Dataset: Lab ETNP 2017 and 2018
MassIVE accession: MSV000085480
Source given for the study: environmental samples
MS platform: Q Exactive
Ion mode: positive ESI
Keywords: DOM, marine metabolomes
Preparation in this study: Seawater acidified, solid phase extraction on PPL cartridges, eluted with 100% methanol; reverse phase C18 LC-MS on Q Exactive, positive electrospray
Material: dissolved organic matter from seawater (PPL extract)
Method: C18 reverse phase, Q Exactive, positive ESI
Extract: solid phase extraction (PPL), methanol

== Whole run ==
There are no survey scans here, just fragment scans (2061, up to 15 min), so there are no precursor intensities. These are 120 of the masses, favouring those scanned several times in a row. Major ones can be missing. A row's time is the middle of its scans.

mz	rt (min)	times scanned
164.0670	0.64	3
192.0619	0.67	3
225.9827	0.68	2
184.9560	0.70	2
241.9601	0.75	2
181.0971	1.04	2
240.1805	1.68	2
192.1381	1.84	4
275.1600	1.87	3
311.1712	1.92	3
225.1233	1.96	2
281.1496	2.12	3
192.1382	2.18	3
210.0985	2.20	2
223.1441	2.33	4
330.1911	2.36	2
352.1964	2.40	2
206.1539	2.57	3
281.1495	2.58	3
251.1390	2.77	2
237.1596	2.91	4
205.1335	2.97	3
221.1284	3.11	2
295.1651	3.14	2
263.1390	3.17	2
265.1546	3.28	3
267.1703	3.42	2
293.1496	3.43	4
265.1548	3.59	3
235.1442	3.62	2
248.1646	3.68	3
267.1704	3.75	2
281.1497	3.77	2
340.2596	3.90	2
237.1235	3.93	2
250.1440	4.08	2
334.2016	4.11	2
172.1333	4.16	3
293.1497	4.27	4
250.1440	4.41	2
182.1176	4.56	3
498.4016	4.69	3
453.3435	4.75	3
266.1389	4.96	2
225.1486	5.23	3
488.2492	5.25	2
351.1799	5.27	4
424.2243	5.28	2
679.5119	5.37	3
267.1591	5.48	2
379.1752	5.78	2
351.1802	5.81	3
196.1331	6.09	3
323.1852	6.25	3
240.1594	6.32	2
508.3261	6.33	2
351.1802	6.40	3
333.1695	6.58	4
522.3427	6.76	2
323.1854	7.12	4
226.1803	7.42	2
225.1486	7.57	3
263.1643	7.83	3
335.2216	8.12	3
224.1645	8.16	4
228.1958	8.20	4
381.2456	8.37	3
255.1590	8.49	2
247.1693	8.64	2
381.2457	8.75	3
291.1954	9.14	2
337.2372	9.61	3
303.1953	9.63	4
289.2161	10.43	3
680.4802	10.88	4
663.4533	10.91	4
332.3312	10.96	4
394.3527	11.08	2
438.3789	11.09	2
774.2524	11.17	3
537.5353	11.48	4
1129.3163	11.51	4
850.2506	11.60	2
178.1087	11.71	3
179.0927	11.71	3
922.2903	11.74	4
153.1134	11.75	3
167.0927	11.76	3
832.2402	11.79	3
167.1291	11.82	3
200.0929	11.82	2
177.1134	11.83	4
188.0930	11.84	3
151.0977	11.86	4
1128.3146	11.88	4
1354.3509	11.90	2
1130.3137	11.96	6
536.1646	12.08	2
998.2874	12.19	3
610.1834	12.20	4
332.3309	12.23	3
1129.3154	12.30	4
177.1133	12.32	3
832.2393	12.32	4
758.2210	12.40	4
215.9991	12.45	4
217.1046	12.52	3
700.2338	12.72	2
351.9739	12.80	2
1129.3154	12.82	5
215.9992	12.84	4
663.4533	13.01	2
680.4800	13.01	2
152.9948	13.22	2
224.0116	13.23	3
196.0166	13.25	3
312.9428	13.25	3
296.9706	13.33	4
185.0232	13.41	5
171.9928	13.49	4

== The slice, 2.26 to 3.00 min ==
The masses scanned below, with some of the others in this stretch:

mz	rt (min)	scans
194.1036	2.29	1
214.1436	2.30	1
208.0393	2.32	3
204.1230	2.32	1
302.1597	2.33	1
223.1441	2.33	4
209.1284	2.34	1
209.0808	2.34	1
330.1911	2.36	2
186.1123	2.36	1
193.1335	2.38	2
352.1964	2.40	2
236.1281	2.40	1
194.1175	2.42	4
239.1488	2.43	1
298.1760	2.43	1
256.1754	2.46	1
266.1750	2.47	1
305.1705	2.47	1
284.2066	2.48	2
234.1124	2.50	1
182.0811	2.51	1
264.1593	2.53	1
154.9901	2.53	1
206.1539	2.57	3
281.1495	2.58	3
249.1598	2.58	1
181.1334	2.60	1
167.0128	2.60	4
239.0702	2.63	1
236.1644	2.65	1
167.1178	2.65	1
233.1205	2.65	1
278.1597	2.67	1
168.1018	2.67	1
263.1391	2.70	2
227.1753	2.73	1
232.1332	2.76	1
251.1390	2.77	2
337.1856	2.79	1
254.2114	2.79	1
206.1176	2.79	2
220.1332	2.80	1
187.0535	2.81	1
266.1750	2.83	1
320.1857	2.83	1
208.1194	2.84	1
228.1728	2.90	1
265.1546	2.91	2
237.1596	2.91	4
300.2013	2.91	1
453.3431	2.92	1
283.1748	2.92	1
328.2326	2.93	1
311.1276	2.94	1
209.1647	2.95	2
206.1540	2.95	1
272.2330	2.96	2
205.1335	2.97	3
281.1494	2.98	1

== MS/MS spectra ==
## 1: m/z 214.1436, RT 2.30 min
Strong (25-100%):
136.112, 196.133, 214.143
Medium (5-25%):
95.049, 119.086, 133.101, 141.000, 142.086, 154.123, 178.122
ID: Likely formula C11H19NO3 ([M+H]+, ion C11H20NO3+). (p = 0.81).
Assigned peaks:
- 214.143 C11H20NO3+ precursor
- 196.133 C11H18NO2+ (H2O lost)
- 178.122 C11H16NO+ (2 H2O lost)
- 154.123 C9H16NO+ (C2H4O2 lost)
- 142.086 C7H12NO2+ (C4H8O lost)
- 136.112 C9H14N+ (C2H6O3 lost)
- 133.101 C10H13+
- 119.086 C9H11+
- 95.049 C6H7O+

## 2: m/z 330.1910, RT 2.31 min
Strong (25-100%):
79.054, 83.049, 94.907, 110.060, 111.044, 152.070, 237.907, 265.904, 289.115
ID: Best ion formula, uncertain: C16H28NO6+. (p = 0.70).
Assigned peaks:
- 152.070 C8H10NO2+
- 111.044 C6H7O2+
- 110.060 C6H8NO+
- 83.049 C5H7O+
- 79.054 C6H7+

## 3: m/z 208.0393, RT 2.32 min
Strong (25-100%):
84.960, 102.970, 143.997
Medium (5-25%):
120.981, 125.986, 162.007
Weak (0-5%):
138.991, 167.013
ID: Likely calcium adduct ion: CaC7H10N3O2+. (p = 0.80)

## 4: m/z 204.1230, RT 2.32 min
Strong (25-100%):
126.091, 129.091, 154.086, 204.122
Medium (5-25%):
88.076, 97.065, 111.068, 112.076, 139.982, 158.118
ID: Ion formula C9H18NO4+; adduct and structure open. (p = 1.00).
Assigned peaks:
- 204.122 C9H18NO4+ precursor
- 158.118 C8H16NO2+ (CH2O2 lost)
- 154.086 C8H12NO2+
- 129.091 C7H13O2+ (C2H5NO2 lost)
- 126.091 C7H12NO+ (C2H6O3 lost)
- 112.076 C6H10NO+ (C3H8O3 lost)
- 97.065 C6H9O+
- 88.076 C4H10NO+

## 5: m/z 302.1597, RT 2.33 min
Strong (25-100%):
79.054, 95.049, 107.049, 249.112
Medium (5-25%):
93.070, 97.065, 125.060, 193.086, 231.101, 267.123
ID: Ion formula C14H24NO6+; adduct and structure open. (p = 0.99).
Assigned peaks:
- 267.123 C14H19O5+ (H2O + NH3 lost)
- 249.112 C14H17O4+ (2 H2O + NH3 lost)
- 231.101 C14H15O3+
- 193.086 C11H13O3+
- 125.060 C7H9O2+
- 107.049 C7H7O+
- 97.065 C6H9O+
- 95.049 C6H7O+
- 93.070 C7H9+
- 79.054 C6H7+

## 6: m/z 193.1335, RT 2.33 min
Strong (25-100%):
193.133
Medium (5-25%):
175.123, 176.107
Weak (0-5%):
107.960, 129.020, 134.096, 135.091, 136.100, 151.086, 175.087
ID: Ion formula C11H17N2O+; adduct and structure open. (p = 0.99).
Assigned peaks:
- 193.133 C11H17N2O+ precursor
- 176.107 C11H14NO+ (NH3 lost)
- 175.123 C11H15N2+ (H2O lost)
- 151.086 C8H11N2O+ (C3H6 lost)
- 136.100 C8H12N2+•
- 135.091 C8H11N2+ (C3H6O lost)
- 134.096 C9H12N+ (C2H5NO lost)

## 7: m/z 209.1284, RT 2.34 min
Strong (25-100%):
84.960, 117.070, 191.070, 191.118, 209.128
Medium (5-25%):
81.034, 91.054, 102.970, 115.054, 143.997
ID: Best ion formula, uncertain: C11H17N2O2+.

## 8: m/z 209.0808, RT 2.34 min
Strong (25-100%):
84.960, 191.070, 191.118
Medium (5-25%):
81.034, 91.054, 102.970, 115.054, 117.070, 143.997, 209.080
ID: Likely formula C11H12O4 ([M+H]+, ion C11H13O4+). (p = 0.79).
Assigned peaks:
- 209.080 C11H13O4+ precursor
- 191.070 C11H11O3+ (H2O lost)
- 117.070 C9H9+ (C2H4O4 lost)
- 115.054 C9H7+ (C2H6O4 lost)
- 91.054 C7H7+
- 81.034 C5H5O+

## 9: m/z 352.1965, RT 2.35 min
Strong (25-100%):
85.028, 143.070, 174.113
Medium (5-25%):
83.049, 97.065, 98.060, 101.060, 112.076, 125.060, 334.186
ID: Best ion formula, uncertain: C15H30NO8+. (p = 0.90).
Assigned peaks:
- 334.186 C15H28NO7+ (H2O lost)
- 174.113 C8H16NO3+
- 143.070 C7H11O3+
- 125.060 C7H9O2+
- 112.076 C6H10NO+
- 101.060 C5H9O2+
- 98.060 C5H8NO+
- 97.065 C6H9O+
- 85.028 C4H5O2+
- 83.049 C5H7O+

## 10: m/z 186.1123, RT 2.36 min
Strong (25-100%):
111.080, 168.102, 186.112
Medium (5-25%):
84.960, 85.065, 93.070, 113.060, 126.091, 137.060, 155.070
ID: Ion formula C9H16NO3+; adduct and structure open. (p = 1.00).
Assigned peaks:
- 186.112 C9H16NO3+ precursor
- 168.102 C9H14NO2+ (H2O lost)
- 155.070 C8H11O3+ (CH5N lost)
- 137.060 C8H9O2+
- 126.091 C7H12NO+ (C2H4O2 lost)
- 113.060 C6H9O2+ (C3H7NO lost)
- 111.080 C7H11O+ (C2H5NO2 lost)
- 93.070 C7H9+ (C2H7NO3 lost)
- 85.065 C5H9O+

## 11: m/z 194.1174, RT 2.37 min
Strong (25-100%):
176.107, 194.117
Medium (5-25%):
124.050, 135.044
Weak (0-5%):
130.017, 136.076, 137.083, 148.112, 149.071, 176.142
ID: Ion formula C11H16NO2+; adduct and structure open. (p = 0.99).
Assigned peaks:
- 194.117 C11H16NO2+ precursor
- 176.107 C11H14NO+ (H2O lost)
- 148.112 C10H14N+ (CH2O2 lost)
- 137.083 C8H11NO+•
- 136.076 C8H10NO+ (C3H6O lost)
- 135.044 C8H7O2+ (C3H9N lost)

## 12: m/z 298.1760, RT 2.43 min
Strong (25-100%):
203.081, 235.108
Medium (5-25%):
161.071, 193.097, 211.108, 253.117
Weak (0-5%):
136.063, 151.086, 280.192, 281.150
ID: Best ion formula, uncertain: C14H24N3O4+. (p = 0.84).
Assigned peaks:
- 235.108 C12H15N2O3+
- 211.108 C10H15N2O3+ (C4H9NO lost)
- 203.081 C11H11N2O2+
- 193.097 C10H13N2O2+
- 161.071 C9H9N2O+

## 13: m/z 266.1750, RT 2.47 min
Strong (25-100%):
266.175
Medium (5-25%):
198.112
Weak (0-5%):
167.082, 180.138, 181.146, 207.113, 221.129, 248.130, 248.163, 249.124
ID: Best ion formula, uncertain: C15H24NO3+. This scan alone may not settle the call. (p = 0.85).
Assigned peaks:
- 266.175 C15H24NO3+ precursor
- 198.112 C10H16NO3+ (C5H8 lost)
- 180.138 C11H18NO+ (C4H6O2 lost)

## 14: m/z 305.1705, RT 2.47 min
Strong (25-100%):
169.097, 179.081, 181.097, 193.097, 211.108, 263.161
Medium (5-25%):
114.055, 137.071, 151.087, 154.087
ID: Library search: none. Ranked ion formulas (unconfirmed): C13H25N2O6+ 0.22. Mass differences fit C2H2O to 263.161. Low-mass fragments fit 169.097 C8H13N2O2+, 154.087 C8H12NO2+, 151.087 C8H11N2O+, 114.055 C5H8NO2+.

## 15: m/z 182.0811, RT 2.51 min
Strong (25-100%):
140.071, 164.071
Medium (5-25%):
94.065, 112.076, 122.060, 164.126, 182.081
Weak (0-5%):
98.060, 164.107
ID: Ion formula C9H12NO3+; adduct and structure open. (p = 1.00).
Assigned peaks:
- 182.081 C9H12NO3+ precursor
- 164.071 C9H10NO2+ (H2O lost)
- 140.071 C7H10NO2+ (C2H2O lost)
- 122.060 C7H8NO+ (C2H4O2 lost)
- 112.076 C6H10NO+ (C3H2O2 lost)
- 94.065 C6H8N+ (C3H4O3 lost)

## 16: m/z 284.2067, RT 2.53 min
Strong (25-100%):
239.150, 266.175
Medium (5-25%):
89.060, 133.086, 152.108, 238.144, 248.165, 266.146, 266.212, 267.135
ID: Ion formula C12H30NO6+; adduct and structure open. This scan alone may not settle the call.

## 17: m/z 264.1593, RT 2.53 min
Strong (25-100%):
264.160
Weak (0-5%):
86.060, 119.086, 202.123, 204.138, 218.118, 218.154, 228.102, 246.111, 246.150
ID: Likely formula C15H21NO3 ([M+H]+, ion C15H22NO3+). (p = 0.71).
Candidates, with the chance of each:
- Huperzine R, CC1CC(=O)N2CCCC3=C(C1)C(=O)OC3CCC2 as [M+H]+: 19%
- 11-azaartemisinin, CC1CCC2C(C)C(O)=NC3OC4(C)CCC1C32OO4 as [M+H-H2O]+: 4%
- other: 77%
Assigned peaks:
- 264.160 C15H22NO3+ precursor
- 218.154 C14H20NO+ (CH2O2 lost)
- 218.118 C13H16NO2+ (C2H6O lost)
- 204.138 C13H18NO+ (C2H4O2 lost)
- 202.123 C13H16NO+ (C2H6O2 lost)
- 119.086 C9H11+
- 86.060 C4H8NO+

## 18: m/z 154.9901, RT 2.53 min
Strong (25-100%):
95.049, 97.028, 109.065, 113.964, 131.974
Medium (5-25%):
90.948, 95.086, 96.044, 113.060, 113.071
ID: Likely iron adduct ion: FeC4H7N2O+. (p = 0.86)

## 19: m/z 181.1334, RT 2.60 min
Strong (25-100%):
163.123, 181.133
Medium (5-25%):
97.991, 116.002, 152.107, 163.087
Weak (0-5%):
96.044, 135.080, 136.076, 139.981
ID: Ion formula C10H17N2O+; adduct and structure open. (p = 1.00).
Assigned peaks:
- 181.133 C10H17N2O+ precursor
- 163.123 C10H15N2+ (H2O lost)
- 152.107 C9H14NO+ (CH3N lost)
- 96.044 C5H6NO+ (C5H11N lost)

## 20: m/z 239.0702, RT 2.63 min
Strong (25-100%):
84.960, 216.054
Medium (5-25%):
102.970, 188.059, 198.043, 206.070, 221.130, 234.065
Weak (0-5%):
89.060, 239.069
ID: Likely calcium adduct ion: CaC9H15N2O3+. (p = 0.63)

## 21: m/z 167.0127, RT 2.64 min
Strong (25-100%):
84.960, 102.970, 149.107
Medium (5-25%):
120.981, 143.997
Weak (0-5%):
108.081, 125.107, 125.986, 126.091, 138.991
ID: Likely calcium adduct ion: CaC5H7N2O2+. (p = 0.83)

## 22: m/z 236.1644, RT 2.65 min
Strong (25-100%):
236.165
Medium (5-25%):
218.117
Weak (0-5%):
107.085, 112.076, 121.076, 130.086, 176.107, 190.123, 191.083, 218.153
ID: Best ion formula, uncertain: C14H22NO2+. (p = 0.84).
Assigned peaks:
- 236.165 C14H22NO2+ precursor
- 218.153 C14H20NO+ (H2O lost)
- 190.123 C12H16NO+ (C2H6O lost)
- 176.107 C11H14NO+ (C3H8O lost)
- 130.086 C6H12NO2+
- 112.076 C6H10NO+
- 107.085 C8H11+

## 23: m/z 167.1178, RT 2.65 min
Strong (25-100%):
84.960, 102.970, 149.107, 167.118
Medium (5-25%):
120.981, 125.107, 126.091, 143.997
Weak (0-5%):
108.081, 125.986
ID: Likely formula C9H14N2O ([M+H]+, ion C9H15N2O+). Some main peaks are unassigned, so the spectrum may be mixed.

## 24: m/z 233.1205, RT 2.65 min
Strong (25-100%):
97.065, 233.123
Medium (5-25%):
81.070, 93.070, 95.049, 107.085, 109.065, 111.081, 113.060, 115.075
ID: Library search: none. Ranked ion formulas (unconfirmed): C11H21O3S+ 0.74. Under C11H21O3S+: assigned ions: 115.075 C6H11O2+, 113.060 C6H9O2+, 111.081 C7H11O+, 109.065 C7H9O+, 107.085 C8H11+, 97.065 C6H9O+, 95.049 C6H7O+, 93.070 C7H9+, 81.070 C6H9+.

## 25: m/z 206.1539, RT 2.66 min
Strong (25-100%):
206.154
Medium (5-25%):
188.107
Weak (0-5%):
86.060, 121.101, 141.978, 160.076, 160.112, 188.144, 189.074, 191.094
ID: Best ion formula, uncertain: C13H20NO+. Another ion of the same compound would help confirm this.

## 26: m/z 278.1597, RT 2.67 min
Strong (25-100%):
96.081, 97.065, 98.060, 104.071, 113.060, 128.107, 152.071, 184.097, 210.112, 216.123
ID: Likely formula C12H23NO6 ([M+H]+, ion C12H24NO6+). (p = 0.82).
Assigned peaks:
- 216.123 C10H18NO4+ (C2H6O2 lost)
- 210.112 C11H16NO3+
- 184.097 C9H14NO3+
- 152.071 C8H10NO2+
- 128.107 C7H14NO+
- 113.060 C6H9O2+
- 104.071 C4H10NO2+
- 98.060 C5H8NO+
- 97.065 C6H9O+
- 96.081 C6H10N+

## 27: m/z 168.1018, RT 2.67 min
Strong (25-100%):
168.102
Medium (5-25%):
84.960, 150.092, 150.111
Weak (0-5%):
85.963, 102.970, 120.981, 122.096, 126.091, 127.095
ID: Ion formula C9H14NO2+; adduct and structure open.

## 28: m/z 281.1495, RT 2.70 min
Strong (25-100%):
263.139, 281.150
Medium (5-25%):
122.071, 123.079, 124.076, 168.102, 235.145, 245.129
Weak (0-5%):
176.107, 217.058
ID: Best ion formula, uncertain: C14H21N2O4+. (p = 0.75).
Assigned peaks:
- 281.150 C14H21N2O4+ precursor
- 263.139 C14H19N2O3+ (H2O lost)
- 245.129 C14H17N2O2+ (2 H2O lost)
- 235.145 C13H19N2O2+ (CH2O2 lost)
- 176.107 C11H14NO+
- 168.102 C9H14NO2+
- 124.076 C7H10NO+

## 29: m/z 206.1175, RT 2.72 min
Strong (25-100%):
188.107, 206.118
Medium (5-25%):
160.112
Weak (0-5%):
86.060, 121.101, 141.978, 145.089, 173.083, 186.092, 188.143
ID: Ion formula C12H16NO2+; adduct and structure open. (p = 1.00).
Assigned peaks:
- 206.118 C12H16NO2+ precursor
- 188.107 C12H14NO+ (H2O lost)
- 160.112 C11H14N+ (CH2O2 lost)
- 121.101 C9H13+ (C3H3NO2 lost)

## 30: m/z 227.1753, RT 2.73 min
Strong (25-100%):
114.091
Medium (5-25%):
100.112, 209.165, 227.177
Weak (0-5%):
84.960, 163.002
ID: Ion formula C12H23N2O2+; adduct and structure open. (p = 0.99).
Assigned peaks:
- 227.177 C12H23N2O2+ precursor
- 209.165 C12H21N2O+ (H2O lost)
- 114.091 C6H12NO+
- 100.112 C6H14N+

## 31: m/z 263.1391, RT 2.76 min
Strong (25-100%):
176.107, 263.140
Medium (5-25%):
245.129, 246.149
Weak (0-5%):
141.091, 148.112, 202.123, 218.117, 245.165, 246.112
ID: Ion formula C14H19N2O3+; adduct and structure open. (p = 0.99).
Assigned peaks:
- 263.140 C14H19N2O3+ precursor
- 246.112 C14H16NO3+ (NH3 lost)
- 245.129 C14H17N2O2+ (H2O lost)
- 218.117 C13H16NO2+ (CH3NO lost)
- 202.123 C13H16NO+ (CH3NO2 lost)
- 176.107 C11H14NO+ (C3H5NO2 lost)
- 148.112 C10H14N+
- 141.091 C8H13O2+

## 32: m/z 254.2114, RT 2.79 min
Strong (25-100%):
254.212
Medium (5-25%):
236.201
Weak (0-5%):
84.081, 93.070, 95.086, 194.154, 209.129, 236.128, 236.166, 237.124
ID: Ion formula C15H28NO2+; adduct and structure open. (p = 0.98).
Assigned peaks:
- 254.212 C15H28NO2+ precursor
- 236.201 C15H26NO+ (H2O lost)
- 194.154 C12H20NO+ (C3H8O lost)
- 95.086 C7H11+
- 93.070 C7H9+
- 84.081 C5H10N+

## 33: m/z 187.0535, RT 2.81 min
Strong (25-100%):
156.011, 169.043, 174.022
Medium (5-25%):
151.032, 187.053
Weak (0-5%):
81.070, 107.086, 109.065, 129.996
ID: Likely formula C7H10N2O2S ([M+H]+, ion C7H11N2O2S+). (p = 0.99). Class: Azoles.
Candidates for C7H10N2O2S [M+H]+, with the chance of each:
- 2-(1-hydroxyethyl)-N-methyl-1,3-thiazole-4-carboxamide, CNC(=O)c1csc(C(C)O)n1: 47%
- other: 53%
Assigned peaks:
- 187.053 C7H11N2O2S+ precursor
- 169.043 C7H9N2OS+ (H2O lost)
- 156.011 C6H6NO2S+ (CH5N lost)
- 151.032 C7H7N2S+ (2 H2O lost)
- 129.996 C4H4NO2S+ (C3H7N lost)

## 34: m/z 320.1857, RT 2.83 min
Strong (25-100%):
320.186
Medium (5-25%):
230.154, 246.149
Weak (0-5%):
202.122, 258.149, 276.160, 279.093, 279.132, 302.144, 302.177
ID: Ion formula C18H26NO4+; adduct and structure open. (p = 0.98).
Assigned peaks:
- 320.186 C18H26NO4+ precursor
- 276.160 C16H22NO3+ (C2H4O lost)
- 258.149 C16H20NO2+ (C2H6O2 lost)
- 246.149 C15H20NO2+ (C3H6O2 lost)
- 230.154 C15H20NO+ (C3H6O3 lost)
- 202.122 C13H16NO+

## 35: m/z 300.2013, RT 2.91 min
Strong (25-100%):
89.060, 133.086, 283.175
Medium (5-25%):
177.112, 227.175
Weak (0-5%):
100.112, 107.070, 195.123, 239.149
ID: C12H26O7, seen as [M+NH4]+; assigned to Hexaethylene glycol, OCCOCCOCCOCCOCCOCCO. (p = 0.95). Class: Organooxygen compounds.
Candidates for C12H26O7 [M+NH4]+, with the chance of each:
- Hexaethylene glycol, OCCOCCOCCOCCOCCOCCO: 95%
- other: 5%
Assigned peaks:
- 283.175 C12H27O7+ (NH3 lost)
- 133.086 C6H13O3+ (piece *CCOCCOCCO)
- 89.060 C4H9O2+ (piece *CCOCCO)

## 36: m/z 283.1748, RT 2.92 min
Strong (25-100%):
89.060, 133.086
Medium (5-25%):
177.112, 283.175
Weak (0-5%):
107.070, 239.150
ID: Elutes with scan 35, and together they fit one molecule, C12H26O7, as [M+NH4]+ there and [M+H]+ here. Putatively Hexaethylene glycol (C12H26O7, [M+H]+): OCCOCCOCCOCCOCCOCCO. Compound class: Organic oxygen compounds > Organooxygen compounds.
Assigned peaks:
- 283.175 C12H27O7+ precursor
- 177.112 C8H17O4+ (piece *CCOCCOCCOCCO)
- 133.086 C6H13O3+ (piece *CCOCCOCCO)
- 89.060 C4H9O2+ (piece *CCOCCO)

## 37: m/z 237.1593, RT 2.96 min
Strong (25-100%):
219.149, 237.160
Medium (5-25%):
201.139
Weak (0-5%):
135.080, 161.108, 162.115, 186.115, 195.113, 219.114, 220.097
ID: Ion formula C13H21N2O2+; adduct and structure open. (p = 0.99).
Assigned peaks:
- 237.160 C13H21N2O2+ precursor
- 219.149 C13H19N2O+ (H2O lost)
- 201.139 C13H17N2+ (2 H2O lost)
- 161.108 C10H13N2+ (C3H8O2 lost)

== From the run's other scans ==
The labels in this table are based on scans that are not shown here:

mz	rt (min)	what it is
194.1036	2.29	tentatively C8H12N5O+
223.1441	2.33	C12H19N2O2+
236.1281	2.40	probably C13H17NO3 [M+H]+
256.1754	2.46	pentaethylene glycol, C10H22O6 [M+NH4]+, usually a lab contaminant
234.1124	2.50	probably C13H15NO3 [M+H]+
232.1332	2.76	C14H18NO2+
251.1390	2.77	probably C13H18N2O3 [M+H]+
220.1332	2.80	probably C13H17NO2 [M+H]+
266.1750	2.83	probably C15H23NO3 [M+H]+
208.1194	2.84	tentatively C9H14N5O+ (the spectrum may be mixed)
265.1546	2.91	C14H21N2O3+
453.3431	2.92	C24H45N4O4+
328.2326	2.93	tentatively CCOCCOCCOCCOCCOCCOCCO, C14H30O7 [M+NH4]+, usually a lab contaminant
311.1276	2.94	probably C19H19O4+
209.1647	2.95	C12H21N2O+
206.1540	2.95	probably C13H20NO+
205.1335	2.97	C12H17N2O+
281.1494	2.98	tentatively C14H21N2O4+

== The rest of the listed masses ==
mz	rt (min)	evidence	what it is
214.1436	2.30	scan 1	probably C11H19NO3 [M+H]+
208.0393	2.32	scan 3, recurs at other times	probably a calcium adduct ion (perhaps background, or a peak's tail)
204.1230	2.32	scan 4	C9H18NO4+
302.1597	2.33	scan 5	C14H24NO6+
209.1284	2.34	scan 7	tentatively C11H17N2O2+
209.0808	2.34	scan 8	probably C11H12O4 [M+H]+
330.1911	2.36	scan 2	tentatively C16H28NO6+
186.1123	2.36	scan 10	C9H16NO3+
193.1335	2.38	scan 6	C11H17N2O+
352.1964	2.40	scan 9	tentatively C15H30NO8+
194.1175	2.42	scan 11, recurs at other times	C11H16NO2+ (perhaps background, or a peak's tail)
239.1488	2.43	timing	probably [M+H]+ of the molecule that gives 256.1754 (pentaethylene glycol), usually a lab contaminant
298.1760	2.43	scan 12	tentatively C14H24N3O4+
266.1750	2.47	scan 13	tentatively C15H24NO3+
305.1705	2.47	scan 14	no label
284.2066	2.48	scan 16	probably C12H30NO6+, in a PEG-type series, so probably a contaminant
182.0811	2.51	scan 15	C9H12NO3+
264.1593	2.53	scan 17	probably C15H21NO3 [M+H]+
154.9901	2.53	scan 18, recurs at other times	probably an iron adduct ion (perhaps background, or a peak's tail)
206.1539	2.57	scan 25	tentatively C13H20NO+
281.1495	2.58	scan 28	tentatively C14H21N2O4+
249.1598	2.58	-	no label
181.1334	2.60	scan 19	C10H17N2O+
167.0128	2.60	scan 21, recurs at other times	probably a calcium adduct ion (perhaps background, or a peak's tail)
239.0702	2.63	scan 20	probably a calcium adduct ion
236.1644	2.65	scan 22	tentatively C14H22NO2+
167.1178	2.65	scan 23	probably C9H14N2O [M+H]+ (the spectrum may be mixed)
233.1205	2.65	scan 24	no label
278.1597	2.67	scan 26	probably C12H23NO6 [M+H]+
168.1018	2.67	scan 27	probably C9H14NO2+
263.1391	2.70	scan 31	C14H19N2O3+
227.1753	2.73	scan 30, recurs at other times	C12H23N2O2+ (perhaps background, or a peak's tail)
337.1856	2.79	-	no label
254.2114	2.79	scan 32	C15H28NO2+
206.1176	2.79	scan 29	C12H16NO2+
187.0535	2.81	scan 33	probably C7H10N2O2S [M+H]+
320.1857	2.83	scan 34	C18H26NO4+
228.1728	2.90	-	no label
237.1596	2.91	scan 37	C13H21N2O2+
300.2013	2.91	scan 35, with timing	probably [M+NH4]+ of the molecule that gives 283.1748 (putatively Hexaethylene glycol), usually a lab contaminant
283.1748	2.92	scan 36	putatively Hexaethylene glycol, C12H26O7 [M+H]+, usually a lab contaminant
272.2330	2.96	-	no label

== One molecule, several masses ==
- At 2.46 min, 2 masses probably come from one molecule, pentaethylene glycol (C10H22O6), usually a lab contaminant: 256.1754 [M+NH4]+ and 239.1488 [M+H]+.
- At 2.92 min, 2 masses probably come from one molecule, putatively Hexaethylene glycol (C12H26O7), usually a lab contaminant: 283.1748 [M+H]+ and 300.2013 [M+NH4]+.